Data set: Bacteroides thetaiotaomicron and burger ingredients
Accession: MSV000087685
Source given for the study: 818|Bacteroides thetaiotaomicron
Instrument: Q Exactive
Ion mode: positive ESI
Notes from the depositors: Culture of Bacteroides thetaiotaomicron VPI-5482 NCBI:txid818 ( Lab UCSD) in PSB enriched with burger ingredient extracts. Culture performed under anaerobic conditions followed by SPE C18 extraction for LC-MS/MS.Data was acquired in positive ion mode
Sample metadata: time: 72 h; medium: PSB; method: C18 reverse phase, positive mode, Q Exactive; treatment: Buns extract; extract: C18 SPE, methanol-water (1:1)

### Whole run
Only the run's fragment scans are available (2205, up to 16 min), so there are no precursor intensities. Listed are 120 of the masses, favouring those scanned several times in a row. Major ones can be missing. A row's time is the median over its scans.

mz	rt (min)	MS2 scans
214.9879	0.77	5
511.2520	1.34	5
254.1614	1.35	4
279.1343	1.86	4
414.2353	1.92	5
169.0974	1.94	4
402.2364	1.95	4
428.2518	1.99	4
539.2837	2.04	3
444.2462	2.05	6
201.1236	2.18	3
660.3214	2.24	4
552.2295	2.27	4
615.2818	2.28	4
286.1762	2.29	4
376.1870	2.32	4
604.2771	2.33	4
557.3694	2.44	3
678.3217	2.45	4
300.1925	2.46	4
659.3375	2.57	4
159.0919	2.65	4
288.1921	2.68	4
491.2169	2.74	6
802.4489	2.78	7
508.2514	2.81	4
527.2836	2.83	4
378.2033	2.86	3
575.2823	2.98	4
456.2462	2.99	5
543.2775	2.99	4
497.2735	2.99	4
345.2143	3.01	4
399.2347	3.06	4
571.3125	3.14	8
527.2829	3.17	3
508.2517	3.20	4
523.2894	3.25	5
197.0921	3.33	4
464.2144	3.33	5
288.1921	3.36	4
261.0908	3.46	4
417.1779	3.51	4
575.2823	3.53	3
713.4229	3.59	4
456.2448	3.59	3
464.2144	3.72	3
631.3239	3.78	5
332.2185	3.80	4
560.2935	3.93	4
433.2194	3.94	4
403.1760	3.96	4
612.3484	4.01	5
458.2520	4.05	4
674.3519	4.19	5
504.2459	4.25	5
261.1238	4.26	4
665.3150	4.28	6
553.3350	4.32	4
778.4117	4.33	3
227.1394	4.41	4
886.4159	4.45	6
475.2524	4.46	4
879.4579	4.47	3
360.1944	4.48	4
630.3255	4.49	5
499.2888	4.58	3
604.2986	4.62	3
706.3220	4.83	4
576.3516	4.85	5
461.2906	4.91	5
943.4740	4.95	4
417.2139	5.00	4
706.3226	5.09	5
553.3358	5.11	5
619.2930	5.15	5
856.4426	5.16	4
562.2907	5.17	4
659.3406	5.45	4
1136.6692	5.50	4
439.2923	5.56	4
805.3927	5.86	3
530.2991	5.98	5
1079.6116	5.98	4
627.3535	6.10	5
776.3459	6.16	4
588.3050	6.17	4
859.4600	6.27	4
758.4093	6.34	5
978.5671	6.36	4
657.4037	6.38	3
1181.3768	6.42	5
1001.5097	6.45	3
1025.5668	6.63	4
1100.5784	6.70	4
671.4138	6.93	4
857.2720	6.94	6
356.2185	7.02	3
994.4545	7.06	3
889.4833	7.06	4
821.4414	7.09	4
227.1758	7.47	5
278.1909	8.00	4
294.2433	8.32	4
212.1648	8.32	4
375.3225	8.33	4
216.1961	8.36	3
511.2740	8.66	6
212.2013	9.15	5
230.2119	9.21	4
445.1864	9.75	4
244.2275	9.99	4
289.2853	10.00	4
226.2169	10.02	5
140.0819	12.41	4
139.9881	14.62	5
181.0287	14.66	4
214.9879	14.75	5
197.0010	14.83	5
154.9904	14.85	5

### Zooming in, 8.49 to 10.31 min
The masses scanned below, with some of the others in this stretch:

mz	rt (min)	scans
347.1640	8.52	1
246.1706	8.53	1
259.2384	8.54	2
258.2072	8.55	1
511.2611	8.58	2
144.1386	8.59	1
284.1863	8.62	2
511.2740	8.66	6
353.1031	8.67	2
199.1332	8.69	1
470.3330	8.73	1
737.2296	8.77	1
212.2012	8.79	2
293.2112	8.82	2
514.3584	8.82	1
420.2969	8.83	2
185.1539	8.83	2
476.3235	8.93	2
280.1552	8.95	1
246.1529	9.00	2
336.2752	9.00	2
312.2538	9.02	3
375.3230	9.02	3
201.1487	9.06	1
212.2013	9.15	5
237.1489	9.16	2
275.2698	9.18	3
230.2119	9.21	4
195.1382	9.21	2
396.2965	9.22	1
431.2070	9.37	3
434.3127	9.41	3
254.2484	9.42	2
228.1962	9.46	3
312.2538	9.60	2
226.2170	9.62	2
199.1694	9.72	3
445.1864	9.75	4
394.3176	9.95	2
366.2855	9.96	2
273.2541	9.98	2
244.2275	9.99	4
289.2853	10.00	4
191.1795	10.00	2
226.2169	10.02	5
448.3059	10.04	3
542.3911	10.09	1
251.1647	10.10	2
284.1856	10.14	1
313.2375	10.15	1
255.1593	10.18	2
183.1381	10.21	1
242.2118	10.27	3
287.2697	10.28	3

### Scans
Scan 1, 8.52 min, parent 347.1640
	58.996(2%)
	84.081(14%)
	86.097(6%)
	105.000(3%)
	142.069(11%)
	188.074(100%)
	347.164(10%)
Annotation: Likely formula C15H26N2O5S ([M+H]+, ion C15H27N2O5S+). Class: Carboxylic acids and derivatives.
Fragment ions:
- 347.164 = precursor
- 188.074 = C8H14NO2S+
- 142.069 = C7H12NS+
- 86.097 = C5H12N+
- 84.081 = C5H10N+
Structure candidates for C15H26N2O5S [M+H]+, most likely first:
- CC(C)CC(NC(=O)C1(CC(C)C)NC(C(=O)O)CS1)C(=O)O (in silico) 0.11
- something else 0.89

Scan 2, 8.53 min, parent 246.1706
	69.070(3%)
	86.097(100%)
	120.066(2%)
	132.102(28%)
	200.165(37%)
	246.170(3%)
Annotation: The ion is C12H24NO4+. Class: Carboxylic acids and derivatives.
Fragment ions:
- 246.170 = precursor
- 200.165 = C11H22NO2+ (loss of CH2O2)
- 132.102 = C6H14NO2+
- 86.097 = C5H12N+

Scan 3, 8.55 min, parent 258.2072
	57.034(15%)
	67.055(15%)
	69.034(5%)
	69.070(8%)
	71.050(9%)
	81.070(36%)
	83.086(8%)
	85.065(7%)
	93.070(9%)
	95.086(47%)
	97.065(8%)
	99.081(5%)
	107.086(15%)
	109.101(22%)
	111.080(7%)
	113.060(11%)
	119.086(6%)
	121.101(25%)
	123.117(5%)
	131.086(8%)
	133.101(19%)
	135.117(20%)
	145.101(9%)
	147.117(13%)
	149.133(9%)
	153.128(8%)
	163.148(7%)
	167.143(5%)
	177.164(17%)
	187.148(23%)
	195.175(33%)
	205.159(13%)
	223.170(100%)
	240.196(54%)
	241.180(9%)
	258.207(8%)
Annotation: The ion is C14H28NO3+.
Fragment ions:
- 258.207 = precursor
- 241.180 = C14H25O3+ (loss of NH3)
- 240.196 = C14H26NO2+ (loss of H2O)
- 223.170 = C14H23O2+ (loss of H2O + NH3)
- 205.159 = C14H21O+ (loss of 2 H2O + NH3)
- 195.175 = C13H23O+ (loss of CH5NO2)
- 187.148 = C14H19+
- 177.164 = C13H21+
- 167.143 = C11H19O+ (loss of C3H9NO2)
- 163.148 = C12H19+
- 153.128 = C10H17O+
- 149.133 = C11H17+
- 147.117 = C11H15+
- 145.101 = C11H13+
- 135.117 = C10H15+
- 133.101 = C10H13+
- 131.086 = C10H11+
- 123.117 = C9H15+
- 121.101 = C9H13+
- 119.086 = C9H11+
- 113.060 = C6H9O2+
- 111.080 = C7H11O+
- 109.101 = C8H13+
- 107.086 = C8H11+
- 99.081 = C6H11O+
- 97.065 = C6H9O+
- 95.086 = C7H11+
- 93.070 = C7H9+
- 85.065 = C5H9O+
- 83.086 = C6H11+
- 81.070 = C6H9+
- 71.050 = C4H7O+
- 69.070 = C5H9+
- 69.034 = C4H5O+
- 67.055 = C5H7+
- 57.034 = C3H5O+

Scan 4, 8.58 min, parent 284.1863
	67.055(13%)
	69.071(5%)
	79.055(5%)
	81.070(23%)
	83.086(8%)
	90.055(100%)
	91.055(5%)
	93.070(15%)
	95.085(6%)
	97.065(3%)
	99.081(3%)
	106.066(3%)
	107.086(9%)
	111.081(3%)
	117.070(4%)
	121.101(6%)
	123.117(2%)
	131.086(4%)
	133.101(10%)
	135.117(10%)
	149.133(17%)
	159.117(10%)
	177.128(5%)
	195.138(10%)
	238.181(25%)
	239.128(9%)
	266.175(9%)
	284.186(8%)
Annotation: The ion is C15H26NO4+. Class: Carboxylic acids and derivatives.
Fragment ions:
- 284.186 = precursor
- 266.175 = C15H24NO3+ (loss of H2O)
- 239.128 = C13H19O4+ (loss of C2H7N)
- 238.181 = C14H24NO2+ (loss of CH2O2)
- 195.138 = C12H19O2+ (loss of C3H7NO2)
- 177.128 = C12H17O+
- 159.117 = C12H15+
- 149.133 = C11H17+
- 135.117 = C10H15+
- 133.101 = C10H13+
- 131.086 = C10H11+
- 121.101 = C9H13+
- 107.086 = C8H11+
- 95.085 = C7H11+
- 93.070 = C7H9+
- 91.055 = C7H7+
- 90.055 = C3H8NO2+
- 83.086 = C6H11+
- 81.070 = C6H9+
- 79.055 = C6H7+
- 69.071 = C5H9+
- 67.055 = C5H7+

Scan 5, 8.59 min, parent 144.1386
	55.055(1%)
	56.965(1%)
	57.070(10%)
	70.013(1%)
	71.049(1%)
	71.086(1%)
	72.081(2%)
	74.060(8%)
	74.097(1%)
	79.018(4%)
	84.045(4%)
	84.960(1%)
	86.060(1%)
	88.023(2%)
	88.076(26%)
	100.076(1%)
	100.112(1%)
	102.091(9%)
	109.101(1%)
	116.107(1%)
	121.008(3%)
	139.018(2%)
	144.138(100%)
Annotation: Likely formula C8H17NO ([M+H]+, ion C8H18NO+). Class: Fatty Acyls.
Fragment ions:
- 144.138 = precursor
- 102.091 = C5H12NO+ (loss of C3H6)
- 88.076 = C4H10NO+ (loss of C4H8)
- 74.060 = C3H8NO+ (loss of C5H10)
- 72.081 = C4H10N+ (loss of C4H8O)
- 57.070 = C4H9+ (loss of C4H9NO)
Structure candidates for C8H17NO [M+H]+, most likely first:
- Octanamide, CCCCCCCC(N)=O 0.49
- something else 0.51

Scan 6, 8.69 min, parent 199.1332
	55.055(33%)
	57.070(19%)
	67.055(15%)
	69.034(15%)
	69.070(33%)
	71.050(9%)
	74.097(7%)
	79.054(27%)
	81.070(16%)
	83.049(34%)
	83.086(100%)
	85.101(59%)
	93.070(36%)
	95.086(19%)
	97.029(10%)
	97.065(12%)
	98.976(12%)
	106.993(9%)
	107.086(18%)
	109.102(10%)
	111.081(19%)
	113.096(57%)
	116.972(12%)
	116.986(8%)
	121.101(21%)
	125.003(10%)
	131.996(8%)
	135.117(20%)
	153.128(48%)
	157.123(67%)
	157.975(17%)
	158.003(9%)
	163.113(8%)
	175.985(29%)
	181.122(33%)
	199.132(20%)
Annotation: The ion is C11H19O3+.
Fragment ions:
- 199.132 = precursor
- 181.122 = C11H17O2+ (loss of H2O)
- 163.113 = C11H15O+ (loss of 2 H2O)
- 157.123 = C9H17O2+ (loss of C2H2O)
- 153.128 = C10H17O+ (loss of CH2O2)
- 135.117 = C10H15+ (loss of CH2O2 + H2O)
- 121.101 = C9H13+ (loss of C2H6O3)
- 113.096 = C7H13O+ (loss of C4H6O2)
- 111.081 = C7H11O+ (loss of C4H8O2)
- 109.102 = C8H13+ (loss of C3H6O3)
- 107.086 = C8H11+ (loss of C3H8O3)
- 97.065 = C6H9O+
- 97.029 = C5H5O2+
- 95.086 = C7H11+
- 93.070 = C7H9+
- 85.101 = C6H13+
- 83.086 = C6H11+
- 83.049 = C5H7O+
- 81.070 = C6H9+
- 79.054 = C6H7+
- 71.050 = C4H7O+
- 69.070 = C5H9+
- 69.034 = C4H5O+
- 67.055 = C5H7+
- 57.070 = C4H9+
- 55.055 = C4H7+

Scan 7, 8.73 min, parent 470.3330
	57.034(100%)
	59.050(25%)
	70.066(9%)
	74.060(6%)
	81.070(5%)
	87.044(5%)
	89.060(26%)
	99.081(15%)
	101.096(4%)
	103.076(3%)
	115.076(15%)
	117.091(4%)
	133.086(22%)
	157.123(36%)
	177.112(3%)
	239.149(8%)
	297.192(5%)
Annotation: Likely formula C22H44O9 ([M+NH4]+, ion C22H48NO9+). Class: Organooxygen compounds.
Fragment ions:
- 297.192 = C13H29O7+
- 239.149 = C10H23O6+
- 157.123 = C9H17O2+
- 133.086 = C6H13O3+
- 115.076 = C6H11O2+
- 101.096 = C6H13O+
- 99.081 = C6H11O+
- 89.060 = C4H9O2+
- 87.044 = C4H7O2+
- 81.070 = C6H9+
- 59.050 = C3H7O+
- 57.034 = C3H5O+
Structure candidates for C22H44O9 [M+NH4]+, most likely first:
- C=CCOCC(C)OCC(C)OCC(C)OCCOCCOCCOCCOCCO (in silico) 0.20
- something else 0.80

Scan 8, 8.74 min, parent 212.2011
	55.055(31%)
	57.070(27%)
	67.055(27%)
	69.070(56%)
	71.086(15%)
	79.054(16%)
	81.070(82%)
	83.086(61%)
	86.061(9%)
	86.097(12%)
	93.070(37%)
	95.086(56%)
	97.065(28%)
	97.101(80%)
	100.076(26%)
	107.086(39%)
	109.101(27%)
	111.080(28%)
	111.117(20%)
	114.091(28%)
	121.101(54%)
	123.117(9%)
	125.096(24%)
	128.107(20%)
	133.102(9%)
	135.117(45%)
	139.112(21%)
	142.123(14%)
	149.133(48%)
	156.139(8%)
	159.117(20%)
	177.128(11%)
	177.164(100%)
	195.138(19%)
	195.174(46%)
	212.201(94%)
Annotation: The ion is C13H26NO+.
Fragment ions:
- 212.201 = precursor
- 195.174 = C13H23O+ (loss of NH3)
- 177.164 = C13H21+ (loss of H2O + NH3)
- 156.139 = C9H18NO+ (loss of C4H8)
- 149.133 = C11H17+
- 142.123 = C8H16NO+ (loss of C5H10)
- 139.112 = C9H15O+ (loss of C4H11N)
- 135.117 = C10H15+
- 128.107 = C7H14NO+ (loss of C6H12)
- 125.096 = C8H13O+ (loss of C5H13N)
- 123.117 = C9H15+ (loss of C4H11NO)
- 114.091 = C6H12NO+ (loss of C7H14)
- 111.117 = C8H15+
- 111.080 = C7H11O+
- 109.101 = C8H13+
- 107.086 = C8H11+
- 100.076 = C5H10NO+
- 97.101 = C7H13+
- 97.065 = C6H9O+
- 95.086 = C7H11+
- 93.070 = C7H9+
- 86.097 = C5H12N+
- 86.061 = C4H8NO+
- 83.086 = C6H11+
- 81.070 = C6H9+
- 79.054 = C6H7+
- 71.086 = C5H11+
- 69.070 = C5H9+
- 67.055 = C5H7+
- 57.070 = C4H9+
- 55.055 = C4H7+

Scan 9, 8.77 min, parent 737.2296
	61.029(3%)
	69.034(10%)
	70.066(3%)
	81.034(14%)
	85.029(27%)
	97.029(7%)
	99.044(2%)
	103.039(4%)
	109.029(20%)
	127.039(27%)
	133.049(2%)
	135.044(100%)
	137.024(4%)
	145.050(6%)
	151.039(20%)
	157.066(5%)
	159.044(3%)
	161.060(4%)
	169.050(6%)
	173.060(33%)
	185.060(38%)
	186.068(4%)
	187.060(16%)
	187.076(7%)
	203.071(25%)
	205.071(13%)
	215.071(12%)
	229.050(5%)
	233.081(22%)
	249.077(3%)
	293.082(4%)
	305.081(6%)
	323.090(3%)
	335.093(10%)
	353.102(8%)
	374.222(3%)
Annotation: The ion is C34H41O18+. Class: Lignan glycosides.
Fragment ions:
- 353.102 = C20H17O6+
- 335.093 = C20H15O5+
- 305.081 = C19H13O4+
- 233.081 = C13H13O4+
- 229.050 = C13H9O4+
- 215.071 = C13H11O3+
- 205.071 = C8H13O6+
- 203.071 = C12H11O3+
- 187.076 = C12H11O2+
- 187.060 = C8H11O5+
- 185.060 = C12H9O2+
- 173.060 = C11H9O2+
- 169.050 = C8H9O4+
- 157.066 = C11H9O+
- 151.039 = C8H7O3+
- 145.050 = C6H9O4+
- 135.044 = C8H7O2+
- 127.039 = C6H7O3+
- 109.029 = C6H5O2+
- 97.029 = C5H5O2+
- 85.029 = C4H5O2+
- 81.034 = C5H5O+
- 69.034 = C4H5O+

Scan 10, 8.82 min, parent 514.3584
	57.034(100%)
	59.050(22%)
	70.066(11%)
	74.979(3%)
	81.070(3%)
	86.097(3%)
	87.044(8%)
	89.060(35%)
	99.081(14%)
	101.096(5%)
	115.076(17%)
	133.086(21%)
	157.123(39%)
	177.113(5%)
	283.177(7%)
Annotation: Likely formula C24H48O10 ([M+NH4]+, ion C24H52NO10+). Class: Organooxygen compounds.
Fragment ions:
- 177.113 = C8H17O4+
- 157.123 = C9H17O2+
- 133.086 = C6H13O3+
- 115.076 = C6H11O2+
- 101.096 = C6H13O+
- 99.081 = C6H11O+
- 89.060 = C4H9O2+
- 87.044 = C4H7O2+
- 59.050 = C3H7O+
- 57.034 = C3H5O+
Structure candidates for C24H48O10 [M+NH4]+, most likely first:
- C=CCOCC(C)OCC(C)OCC(C)OCCOCCOCCOCCOCCOCCO (in silico) 0.17
- something else 0.83

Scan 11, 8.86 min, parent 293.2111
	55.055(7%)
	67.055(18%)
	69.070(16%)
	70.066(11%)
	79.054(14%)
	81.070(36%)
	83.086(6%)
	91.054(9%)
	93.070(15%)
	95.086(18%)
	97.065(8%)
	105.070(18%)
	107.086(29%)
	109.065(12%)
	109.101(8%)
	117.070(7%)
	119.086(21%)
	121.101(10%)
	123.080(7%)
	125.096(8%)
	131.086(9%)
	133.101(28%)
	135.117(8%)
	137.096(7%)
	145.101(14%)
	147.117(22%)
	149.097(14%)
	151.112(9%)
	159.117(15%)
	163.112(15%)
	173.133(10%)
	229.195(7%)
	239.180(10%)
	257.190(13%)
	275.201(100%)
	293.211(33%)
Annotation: C18H32O5, seen as [M+H-2H2O]+: FA 18:2;O3. (fatty acid).
Fragment ions:
- 293.211 = precursor
- 275.201 = C18H27O2+ (loss of H2O)
- 257.190 = C18H25O+ (loss of 2 H2O)
- 239.180 = C18H23+ (loss of 3 H2O)
- 229.195 = C17H25+ (loss of CH2O2 + H2O)
- 173.133 = C13H17+
- 163.112 = C11H15O+
- 159.117 = C12H15+
- 151.112 = C10H15O+
- 149.097 = C10H13O+
- 147.117 = C11H15+
- 145.101 = C11H13+
- 137.096 = C9H13O+
- 135.117 = C10H15+
- 133.101 = C10H13+
- 131.086 = C10H11+
- 125.096 = C8H13O+
- 123.080 = C8H11O+
- 121.101 = C9H13+
- 119.086 = C9H11+
- 117.070 = C9H9+
- 109.101 = C8H13+
- 109.065 = C7H9O+
- 107.086 = C8H11+
- 105.070 = C8H9+
- 97.065 = C6H9O+
- 95.086 = C7H11+
- 93.070 = C7H9+
- 91.054 = C7H7+
- 83.086 = C6H11+
- 81.070 = C6H9+
- 79.054 = C6H7+
- 69.070 = C5H9+
- 67.055 = C5H7+
- 55.055 = C4H7+

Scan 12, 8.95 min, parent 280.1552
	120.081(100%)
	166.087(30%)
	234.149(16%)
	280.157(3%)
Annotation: The ion is C15H22NO4+. Class: Carboxylic acids and derivatives.
Fragment ions:
- 280.157 = precursor
- 234.149 = C14H20NO2+ (loss of CH2O2)
- 166.087 = C9H12NO2+
- 120.081 = C8H10N+

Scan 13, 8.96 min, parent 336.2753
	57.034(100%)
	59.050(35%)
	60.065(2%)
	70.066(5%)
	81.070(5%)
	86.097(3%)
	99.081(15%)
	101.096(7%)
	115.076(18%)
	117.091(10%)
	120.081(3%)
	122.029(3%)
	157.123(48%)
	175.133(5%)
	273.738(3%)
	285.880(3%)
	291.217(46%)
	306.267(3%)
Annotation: The ion is C17H38NO5+. Class: Organooxygen compounds.
Fragment ions:
- 291.217 = C15H31O5+ (loss of C2H7N)
- 175.133 = C9H19O3+
- 157.123 = C9H17O2+
- 117.091 = C6H13O2+
- 115.076 = C6H11O2+
- 101.096 = C6H13O+
- 99.081 = C6H11O+
- 81.070 = C6H9+
- 59.050 = C3H7O+
- 57.034 = C3H5O+

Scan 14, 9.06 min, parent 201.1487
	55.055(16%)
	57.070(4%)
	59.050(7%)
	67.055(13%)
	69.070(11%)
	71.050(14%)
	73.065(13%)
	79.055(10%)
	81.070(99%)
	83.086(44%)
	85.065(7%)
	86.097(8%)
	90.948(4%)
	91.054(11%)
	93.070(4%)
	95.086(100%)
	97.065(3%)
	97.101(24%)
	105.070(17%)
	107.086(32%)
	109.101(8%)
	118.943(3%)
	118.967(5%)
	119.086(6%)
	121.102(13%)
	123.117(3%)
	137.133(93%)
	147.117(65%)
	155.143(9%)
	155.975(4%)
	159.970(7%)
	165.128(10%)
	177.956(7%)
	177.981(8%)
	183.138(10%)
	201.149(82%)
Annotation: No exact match. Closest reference: Brassylic acid, O=C(O)CCCCCCCCCCCC(=O)O ([M+H-H2O]+ 227.1642), shifted by -26.0157 (-C2H2). That gives C11H21O3+. The formula is firmer than the structure.
Fragment ions:
- 201.149 = precursor
- 183.138 = C11H19O2+ (loss of H2O)
- 165.128 = C11H17O+ (loss of 2 H2O)
- 155.143 = C10H19O+ (loss of CH2O2)
- 147.117 = C11H15+ (loss of 3 H2O)
- 137.133 = C10H17+ (loss of CH2O2 + H2O)
- 123.117 = C9H15+ (loss of C2H6O3)
- 121.102 = C9H13+
- 119.086 = C9H11+
- 109.101 = C8H13+ (loss of C3H8O3)
- 107.086 = C8H11+
- 105.070 = C8H9+
- 97.101 = C7H13+
- 97.065 = C6H9O+
- 95.086 = C7H11+
- 93.070 = C7H9+
- 91.054 = C7H7+
- 85.065 = C5H9O+
- 83.086 = C6H11+
- 81.070 = C6H9+
- 79.055 = C6H7+
- 73.065 = C4H9O+
- 71.050 = C4H7O+
- 69.070 = C5H9+
- 67.055 = C5H7+
- 59.050 = C3H7O+
- 57.070 = C4H9+
- 55.055 = C4H7+

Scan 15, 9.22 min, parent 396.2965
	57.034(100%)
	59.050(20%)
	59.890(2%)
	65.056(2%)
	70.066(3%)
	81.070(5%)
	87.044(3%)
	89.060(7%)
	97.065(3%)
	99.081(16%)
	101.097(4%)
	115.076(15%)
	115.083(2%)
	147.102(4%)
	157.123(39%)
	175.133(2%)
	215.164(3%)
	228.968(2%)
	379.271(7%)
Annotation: Likely formula C19H38O7 ([M+NH4]+, ion C19H42NO7+). Class: Organooxygen compounds.
Fragment ions:
- 379.271 = C19H39O7+ (loss of NH3)
- 157.123 = C9H17O2+
- 115.076 = C6H11O2+
- 101.097 = C6H13O+
- 99.081 = C6H11O+
- 89.060 = C4H9O2+
- 81.070 = C6H9+
- 59.050 = C3H7O+
- 57.034 = C3H5O+
Structure candidates for C19H38O7 [M+NH4]+, most likely first:
- C=CCOCC(C)OCC(C)OCC(C)OCC(C)OCCOCCO (in silico) 0.11
- C=CCOCC(C)OCC(C)OCC(C)OCC(C)OCC(O)COC (in silico) 0.08
- something else 0.81

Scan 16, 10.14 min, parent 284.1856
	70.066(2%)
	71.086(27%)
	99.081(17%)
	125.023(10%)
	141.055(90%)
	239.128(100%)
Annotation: The ion is C15H26NO4+.
Fragment ions:
- 239.128 = C13H19O4+ (loss of C2H7N)
- 141.055 = C7H9O3+
- 125.023 = C6H5O3+
- 99.081 = C6H11O+
- 71.086 = C5H11+

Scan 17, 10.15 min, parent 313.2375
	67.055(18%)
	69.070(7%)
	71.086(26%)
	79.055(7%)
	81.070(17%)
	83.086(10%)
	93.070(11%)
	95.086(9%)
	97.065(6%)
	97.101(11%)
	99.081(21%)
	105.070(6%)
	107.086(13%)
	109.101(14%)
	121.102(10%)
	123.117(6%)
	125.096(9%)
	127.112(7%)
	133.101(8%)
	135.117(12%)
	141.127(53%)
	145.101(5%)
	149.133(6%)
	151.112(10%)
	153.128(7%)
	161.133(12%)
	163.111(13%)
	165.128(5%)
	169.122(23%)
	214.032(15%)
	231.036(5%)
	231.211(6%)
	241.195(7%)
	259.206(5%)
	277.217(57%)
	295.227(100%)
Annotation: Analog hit: FA 18:2;O3 | [M+H-H2O]+ | delta +2.0157 | +H2. That gives C18H33O4+. The formula is firmer than the structure.
Fragment ions:
- 295.227 = C18H31O3+ (loss of H2O)
- 277.217 = C18H29O2+ (loss of 2 H2O)
- 259.206 = C18H27O+ (loss of 3 H2O)
- 241.195 = C18H25+
- 231.211 = C17H27+
- 165.128 = C11H17O+
- 163.111 = C11H15O+
- 161.133 = C12H17+
- 153.128 = C10H17O+
- 151.112 = C10H15O+
- 149.133 = C11H17+
- 145.101 = C11H13+
- 135.117 = C10H15+
- 133.101 = C10H13+
- 127.112 = C8H15O+
- 125.096 = C8H13O+
- 123.117 = C9H15+
- 121.102 = C9H13+
- 109.101 = C8H13+
- 107.086 = C8H11+
- 105.070 = C8H9+
- 99.081 = C6H11O+
- 97.101 = C7H13+
- 97.065 = C6H9O+
- 95.086 = C7H11+
- 93.070 = C7H9+
- 83.086 = C6H11+
- 81.070 = C6H9+
- 79.055 = C6H7+
- 71.086 = C5H11+
- 69.070 = C5H9+
- 67.055 = C5H7+

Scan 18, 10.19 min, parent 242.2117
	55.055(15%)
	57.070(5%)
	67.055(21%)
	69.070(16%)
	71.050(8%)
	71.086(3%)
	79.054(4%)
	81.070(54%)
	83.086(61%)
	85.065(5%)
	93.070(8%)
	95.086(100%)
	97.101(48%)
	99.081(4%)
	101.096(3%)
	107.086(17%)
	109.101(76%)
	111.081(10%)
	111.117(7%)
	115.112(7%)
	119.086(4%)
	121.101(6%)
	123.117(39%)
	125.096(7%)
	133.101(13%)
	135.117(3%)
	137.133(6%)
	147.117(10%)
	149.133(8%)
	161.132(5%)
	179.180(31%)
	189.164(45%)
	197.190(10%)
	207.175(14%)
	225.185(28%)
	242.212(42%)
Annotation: The ion is C14H28NO2+.
Fragment ions:
- 242.212 = precursor
- 225.185 = C14H25O2+ (loss of NH3)
- 207.175 = C14H23O+ (loss of H2O + NH3)
- 197.190 = C13H25O+ (loss of CH3NO)
- 189.164 = C14H21+ (loss of 2 H2O + NH3)
- 179.180 = C13H23+ (loss of CH5NO2)
- 161.132 = C12H17+
- 149.133 = C11H17+
- 147.117 = C11H15+
- 137.133 = C10H17+
- 133.101 = C10H13+
- 125.096 = C8H13O+
- 123.117 = C9H15+
- 121.101 = C9H13+
- 119.086 = C9H11+
- 115.112 = C7H15O+
- 111.117 = C8H15+
- 111.081 = C7H11O+
- 109.101 = C8H13+
- 107.086 = C8H11+
- 97.101 = C7H13+
- 95.086 = C7H11+
- 93.070 = C7H9+
- 85.065 = C5H9O+
- 83.086 = C6H11+
- 81.070 = C6H9+
- 79.054 = C6H7+
- 71.050 = C4H7O+
- 69.070 = C5H9+
- 67.055 = C5H7+
- 57.070 = C4H9+
- 55.055 = C4H7+

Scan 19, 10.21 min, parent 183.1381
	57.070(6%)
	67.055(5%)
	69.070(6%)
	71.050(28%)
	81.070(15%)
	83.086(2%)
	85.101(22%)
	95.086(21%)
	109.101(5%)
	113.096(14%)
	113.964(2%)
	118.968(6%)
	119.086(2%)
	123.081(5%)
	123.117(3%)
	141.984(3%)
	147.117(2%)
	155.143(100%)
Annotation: The ion is C11H19O2+.
Fragment ions:
- 155.143 = C10H19O+ (loss of CO)
- 123.081 = C8H11O+ (loss of C3H8O)
- 113.096 = C7H13O+ (loss of C4H6O)
- 109.101 = C8H13+ (loss of C3H6O2)
- 95.086 = C7H11+ (loss of C4H8O2)
- 85.101 = C6H13+ (loss of C5H6O2)
- 81.070 = C6H9+
- 71.050 = C4H7O+
- 69.070 = C5H9+
- 67.055 = C5H7+
- 57.070 = C4H9+

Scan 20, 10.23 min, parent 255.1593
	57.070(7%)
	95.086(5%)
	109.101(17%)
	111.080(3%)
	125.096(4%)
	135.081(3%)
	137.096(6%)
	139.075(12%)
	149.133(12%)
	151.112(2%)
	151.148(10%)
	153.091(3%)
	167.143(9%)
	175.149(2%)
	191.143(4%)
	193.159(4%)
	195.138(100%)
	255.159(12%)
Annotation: The ion is C14H23O4+.
Fragment ions:
- 255.159 = precursor
- 195.138 = C12H19O2+ (loss of C2H4O2)
- 167.143 = C11H19O+ (loss of C3H4O3)
- 151.148 = C11H19+
- 149.133 = C11H17+
- 139.075 = C8H11O2+
- 137.096 = C9H13O+
- 109.101 = C8H13+
- 95.086 = C7H11+
- 57.070 = C4H9+

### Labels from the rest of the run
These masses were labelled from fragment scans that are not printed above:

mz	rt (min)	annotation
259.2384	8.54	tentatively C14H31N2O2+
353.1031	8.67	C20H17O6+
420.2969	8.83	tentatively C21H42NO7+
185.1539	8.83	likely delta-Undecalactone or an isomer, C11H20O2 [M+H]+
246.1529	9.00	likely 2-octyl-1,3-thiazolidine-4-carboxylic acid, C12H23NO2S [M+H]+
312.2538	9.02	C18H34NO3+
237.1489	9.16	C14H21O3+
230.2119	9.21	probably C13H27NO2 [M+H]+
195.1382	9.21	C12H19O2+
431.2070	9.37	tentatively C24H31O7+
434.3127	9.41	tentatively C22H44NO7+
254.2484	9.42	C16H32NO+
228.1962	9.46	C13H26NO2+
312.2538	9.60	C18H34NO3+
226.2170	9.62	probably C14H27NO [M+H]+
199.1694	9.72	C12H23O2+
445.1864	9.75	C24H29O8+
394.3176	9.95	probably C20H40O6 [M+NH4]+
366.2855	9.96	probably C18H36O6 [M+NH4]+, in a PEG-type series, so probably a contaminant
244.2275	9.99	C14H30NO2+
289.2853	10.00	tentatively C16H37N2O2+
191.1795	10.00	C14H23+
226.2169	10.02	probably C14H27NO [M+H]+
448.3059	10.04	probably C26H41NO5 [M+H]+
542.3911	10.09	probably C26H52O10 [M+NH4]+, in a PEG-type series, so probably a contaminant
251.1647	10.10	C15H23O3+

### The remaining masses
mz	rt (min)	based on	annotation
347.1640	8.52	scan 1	probably C15H26N2O5S [M+H]+
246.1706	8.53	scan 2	C12H24NO4+
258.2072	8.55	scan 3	C14H28NO3+
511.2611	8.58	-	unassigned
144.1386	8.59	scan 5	probably C8H17NO [M+H]+
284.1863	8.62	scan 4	C15H26NO4+
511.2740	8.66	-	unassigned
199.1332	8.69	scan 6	C11H19O3+
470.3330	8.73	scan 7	probably C22H44O9 [M+NH4]+
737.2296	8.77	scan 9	C34H41O18+
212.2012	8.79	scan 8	C13H26NO+
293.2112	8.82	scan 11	putatively FA 18:2;O3, C18H32O5 [M+H-2H2O]+
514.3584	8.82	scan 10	probably C24H48O10 [M+NH4]+
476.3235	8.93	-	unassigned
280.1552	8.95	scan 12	C15H22NO4+
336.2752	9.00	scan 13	C17H38NO5+
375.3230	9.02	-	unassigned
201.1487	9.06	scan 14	C11H21O3+
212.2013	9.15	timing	probably [M+H-H2O]+ of the molecule that gives 230.2119 (C13H27NO2)
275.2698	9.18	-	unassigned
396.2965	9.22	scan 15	probably C19H38O7 [M+NH4]+, in a PEG-type series, so probably a contaminant
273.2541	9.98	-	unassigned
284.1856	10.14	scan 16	C15H26NO4+
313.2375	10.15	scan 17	C18H33O4+
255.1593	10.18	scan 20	C14H23O4+
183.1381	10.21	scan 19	C11H19O2+
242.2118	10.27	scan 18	C14H28NO2+
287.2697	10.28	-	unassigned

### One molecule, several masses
- At 9.21 min, 2 masses probably come from one molecule, C13H27NO2: 230.2119 [M+H]+ and 212.2013 [M+H-H2O]+.